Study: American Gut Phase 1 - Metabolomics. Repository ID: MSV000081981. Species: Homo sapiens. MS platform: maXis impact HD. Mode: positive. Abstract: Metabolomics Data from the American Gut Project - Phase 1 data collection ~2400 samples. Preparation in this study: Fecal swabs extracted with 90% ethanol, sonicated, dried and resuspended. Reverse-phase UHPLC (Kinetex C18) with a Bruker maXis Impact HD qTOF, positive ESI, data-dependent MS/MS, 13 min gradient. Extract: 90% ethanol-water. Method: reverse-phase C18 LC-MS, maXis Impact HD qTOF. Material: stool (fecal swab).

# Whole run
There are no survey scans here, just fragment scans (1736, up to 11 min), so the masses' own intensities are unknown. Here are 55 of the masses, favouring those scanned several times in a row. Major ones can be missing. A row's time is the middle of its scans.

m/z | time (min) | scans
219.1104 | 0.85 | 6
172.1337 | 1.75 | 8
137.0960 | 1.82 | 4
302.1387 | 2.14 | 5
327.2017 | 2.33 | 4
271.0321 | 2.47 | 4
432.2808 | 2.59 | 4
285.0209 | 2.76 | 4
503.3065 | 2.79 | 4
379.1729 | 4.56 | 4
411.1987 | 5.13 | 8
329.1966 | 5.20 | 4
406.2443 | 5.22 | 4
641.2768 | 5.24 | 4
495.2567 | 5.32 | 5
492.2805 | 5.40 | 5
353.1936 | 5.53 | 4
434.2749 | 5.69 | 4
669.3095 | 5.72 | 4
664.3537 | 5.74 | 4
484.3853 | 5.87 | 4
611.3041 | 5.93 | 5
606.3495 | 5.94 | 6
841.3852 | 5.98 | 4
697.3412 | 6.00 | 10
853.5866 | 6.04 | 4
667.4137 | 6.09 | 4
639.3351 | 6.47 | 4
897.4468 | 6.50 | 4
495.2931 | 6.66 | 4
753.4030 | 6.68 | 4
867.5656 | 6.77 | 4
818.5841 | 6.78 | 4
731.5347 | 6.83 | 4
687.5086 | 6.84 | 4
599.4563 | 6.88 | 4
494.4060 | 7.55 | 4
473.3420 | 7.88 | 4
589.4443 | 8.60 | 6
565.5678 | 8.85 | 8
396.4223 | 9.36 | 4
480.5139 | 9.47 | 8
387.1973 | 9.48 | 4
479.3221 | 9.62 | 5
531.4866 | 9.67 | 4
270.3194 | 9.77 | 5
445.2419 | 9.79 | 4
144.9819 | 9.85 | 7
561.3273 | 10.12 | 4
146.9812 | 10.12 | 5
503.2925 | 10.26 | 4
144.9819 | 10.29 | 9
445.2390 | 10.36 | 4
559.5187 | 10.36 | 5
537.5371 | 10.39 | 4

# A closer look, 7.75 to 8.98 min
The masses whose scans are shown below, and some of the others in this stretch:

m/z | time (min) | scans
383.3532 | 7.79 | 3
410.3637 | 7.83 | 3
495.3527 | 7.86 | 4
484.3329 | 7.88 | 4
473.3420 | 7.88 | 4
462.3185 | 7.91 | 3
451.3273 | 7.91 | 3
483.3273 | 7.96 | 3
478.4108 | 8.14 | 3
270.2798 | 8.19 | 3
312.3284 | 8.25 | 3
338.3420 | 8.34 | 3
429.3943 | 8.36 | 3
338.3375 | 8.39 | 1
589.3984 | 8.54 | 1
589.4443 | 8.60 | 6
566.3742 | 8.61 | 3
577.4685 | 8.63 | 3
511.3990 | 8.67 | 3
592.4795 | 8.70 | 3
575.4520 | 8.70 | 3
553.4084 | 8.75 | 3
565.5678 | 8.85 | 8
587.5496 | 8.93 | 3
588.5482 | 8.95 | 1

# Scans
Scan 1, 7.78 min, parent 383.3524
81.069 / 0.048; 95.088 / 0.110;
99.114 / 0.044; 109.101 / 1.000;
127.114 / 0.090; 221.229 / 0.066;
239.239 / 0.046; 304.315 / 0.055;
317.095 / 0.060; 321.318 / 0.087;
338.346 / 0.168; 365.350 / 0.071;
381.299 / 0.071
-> The ion is C24H47O3+. This scan alone may not settle the call.
Peak assignments: 109.101 C8H13+; 81.069 C6H9+

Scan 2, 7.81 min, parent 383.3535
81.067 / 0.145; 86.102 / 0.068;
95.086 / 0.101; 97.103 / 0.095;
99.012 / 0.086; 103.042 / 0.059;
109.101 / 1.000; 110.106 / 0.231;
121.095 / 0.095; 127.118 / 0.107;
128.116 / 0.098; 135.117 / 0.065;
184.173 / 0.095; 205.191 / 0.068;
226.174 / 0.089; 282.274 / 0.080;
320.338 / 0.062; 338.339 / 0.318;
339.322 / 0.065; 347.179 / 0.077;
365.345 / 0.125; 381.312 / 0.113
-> Ion C24H47O3+, likely [M+H]+ of C24H46O3; structure open. This scan alone may not settle the call.
Peak assignments: 135.117 C10H15+; 109.101 C8H13+; 95.086 C7H11+

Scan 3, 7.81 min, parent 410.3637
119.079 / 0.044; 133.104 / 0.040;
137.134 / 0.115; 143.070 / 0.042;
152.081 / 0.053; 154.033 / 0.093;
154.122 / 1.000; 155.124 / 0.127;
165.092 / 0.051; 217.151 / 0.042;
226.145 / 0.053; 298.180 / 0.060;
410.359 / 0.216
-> Tentative composition C25H48NO3+.
Peak assignments: 410.359 precursor; 154.122 C9H16NO+; 143.070 C7H11O3+

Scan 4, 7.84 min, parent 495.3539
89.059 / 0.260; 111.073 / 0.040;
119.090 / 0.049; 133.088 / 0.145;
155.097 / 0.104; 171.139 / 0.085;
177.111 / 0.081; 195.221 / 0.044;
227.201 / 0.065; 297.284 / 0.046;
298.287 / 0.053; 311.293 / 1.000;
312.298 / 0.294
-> Tentative composition C24H52N2O6P+. This scan alone may not settle the call.
Peak assignments: 311.293 C20H39O2+; 227.201 C14H27O2+

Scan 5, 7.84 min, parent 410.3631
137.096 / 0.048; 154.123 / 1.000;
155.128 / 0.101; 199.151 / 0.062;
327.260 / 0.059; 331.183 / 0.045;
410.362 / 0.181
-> Tentative composition C25H48NO3+. This scan alone may not settle the call.
Peak assignments: 410.362 precursor; 154.123 C9H16NO+; 137.096 C9H13O+

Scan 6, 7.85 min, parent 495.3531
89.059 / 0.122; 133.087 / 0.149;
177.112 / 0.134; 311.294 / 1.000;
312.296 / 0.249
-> Tentative composition C24H52N2O6P+. This scan alone may not settle the call.
Peak assignments: 311.294 C20H39O2+

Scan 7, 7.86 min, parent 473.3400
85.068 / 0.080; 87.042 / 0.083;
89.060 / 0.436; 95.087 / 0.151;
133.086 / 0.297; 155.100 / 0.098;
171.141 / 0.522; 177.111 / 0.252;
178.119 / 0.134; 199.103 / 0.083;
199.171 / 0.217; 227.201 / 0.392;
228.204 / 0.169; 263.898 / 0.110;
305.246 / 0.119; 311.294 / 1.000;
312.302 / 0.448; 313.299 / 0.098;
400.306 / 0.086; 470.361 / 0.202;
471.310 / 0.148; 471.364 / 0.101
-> Likely Phylloquinone, CC(=CCC1=C(C)C(=O)c2ccccc2C1=O)CCCC(C)CCCC(C)CCCC(C)C or a close isomer (C31H46O2, [M+Na]+). This scan alone may not settle the call.
Candidates for C31H46O2 [M+Na]+, with the chance of each: Phylloquinone, CC(=CCC1=C(C)C(=O)c2ccccc2C1=O)CCCC(C)CCCC(C)CCCC(C)C, p=41%; other, p=59%
Peak assignments: 311.294 C20H39O2+; 227.201 C14H27O2+

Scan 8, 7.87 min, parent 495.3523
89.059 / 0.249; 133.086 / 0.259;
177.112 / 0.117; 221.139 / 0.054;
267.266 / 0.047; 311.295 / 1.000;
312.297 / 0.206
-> Tentative composition C24H52N2O6P+. This scan alone may not settle the call.
Peak assignments: 311.295 C20H39O2+

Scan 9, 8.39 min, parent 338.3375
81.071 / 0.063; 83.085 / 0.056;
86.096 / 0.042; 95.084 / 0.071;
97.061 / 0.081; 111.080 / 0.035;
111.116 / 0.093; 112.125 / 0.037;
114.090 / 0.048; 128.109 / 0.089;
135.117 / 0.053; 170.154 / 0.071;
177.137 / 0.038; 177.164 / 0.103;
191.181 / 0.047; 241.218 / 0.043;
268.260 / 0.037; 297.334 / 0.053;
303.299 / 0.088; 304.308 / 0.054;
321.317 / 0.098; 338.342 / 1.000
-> Precursor loses H2O + NH3 to 303.299. Small ions: 135.117 C10H15+, 111.116 C8H15+, 86.096 C5H12N+, 83.085 C6H11+, 81.071 C6H9+. Often a marker: 86.096 (leucine or isoleucine immonium); isomers are possible.

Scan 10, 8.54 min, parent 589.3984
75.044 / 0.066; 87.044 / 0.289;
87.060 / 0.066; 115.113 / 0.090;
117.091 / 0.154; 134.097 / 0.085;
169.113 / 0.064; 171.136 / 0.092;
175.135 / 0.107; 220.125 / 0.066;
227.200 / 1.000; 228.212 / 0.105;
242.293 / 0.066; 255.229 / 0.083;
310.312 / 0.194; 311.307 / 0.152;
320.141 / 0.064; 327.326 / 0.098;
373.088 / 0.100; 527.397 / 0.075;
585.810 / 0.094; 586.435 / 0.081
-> Small ions: 134.097 C9H12N+, 117.091 C6H13O2+, 87.044 C4H7O2+, 75.044 C3H7O2+.

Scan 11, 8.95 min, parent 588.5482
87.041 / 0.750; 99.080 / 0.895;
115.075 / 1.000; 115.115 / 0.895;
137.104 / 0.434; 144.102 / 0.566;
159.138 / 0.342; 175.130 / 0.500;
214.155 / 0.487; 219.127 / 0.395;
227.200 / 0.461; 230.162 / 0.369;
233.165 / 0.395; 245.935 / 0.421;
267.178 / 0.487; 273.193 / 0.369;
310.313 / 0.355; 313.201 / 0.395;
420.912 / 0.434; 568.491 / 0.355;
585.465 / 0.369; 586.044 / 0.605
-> Small ions: 159.138 C9H19O2+, 144.102 C7H14NO2+, 115.075 C6H11O2+.

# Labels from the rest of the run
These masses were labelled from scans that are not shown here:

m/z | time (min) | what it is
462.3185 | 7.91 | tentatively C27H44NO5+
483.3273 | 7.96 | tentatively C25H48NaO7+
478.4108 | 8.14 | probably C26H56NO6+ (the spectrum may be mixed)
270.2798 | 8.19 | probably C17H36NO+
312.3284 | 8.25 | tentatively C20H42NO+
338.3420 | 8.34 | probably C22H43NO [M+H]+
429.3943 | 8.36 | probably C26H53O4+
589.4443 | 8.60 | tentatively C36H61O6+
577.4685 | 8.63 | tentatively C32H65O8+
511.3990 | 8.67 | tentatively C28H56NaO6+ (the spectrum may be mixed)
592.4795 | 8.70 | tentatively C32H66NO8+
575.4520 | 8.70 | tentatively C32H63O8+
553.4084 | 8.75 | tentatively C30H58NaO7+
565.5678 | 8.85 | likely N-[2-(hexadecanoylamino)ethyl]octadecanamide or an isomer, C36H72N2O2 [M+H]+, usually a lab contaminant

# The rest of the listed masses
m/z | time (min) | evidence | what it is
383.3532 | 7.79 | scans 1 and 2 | probably C24H46O3 [M+H]+
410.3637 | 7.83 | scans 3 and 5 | tentatively C25H48NO3+
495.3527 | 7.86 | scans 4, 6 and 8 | tentatively C24H52N2O6P+
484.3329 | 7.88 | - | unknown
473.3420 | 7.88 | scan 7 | likely Phylloquinone or an isomer, C31H46O2 [M+Na]+
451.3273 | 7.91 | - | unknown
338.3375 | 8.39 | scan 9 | unknown
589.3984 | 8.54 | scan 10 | unknown
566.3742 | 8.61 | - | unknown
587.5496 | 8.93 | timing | probably [M+Na]+ of the molecule that gives 565.5678 (likely N-[2-(hexadecanoylamino)ethyl]octadecanamide or an isomer), usually a lab contaminant
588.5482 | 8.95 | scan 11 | unknown

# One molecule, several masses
- At 8.85 min, 2 masses probably come from one molecule, likely N-[2-(hexadecanoylamino)ethyl]octadecanamide or an isomer (C36H72N2O2), usually a lab contaminant: 565.5678 [M+H]+ and 587.5496 [M+Na]+.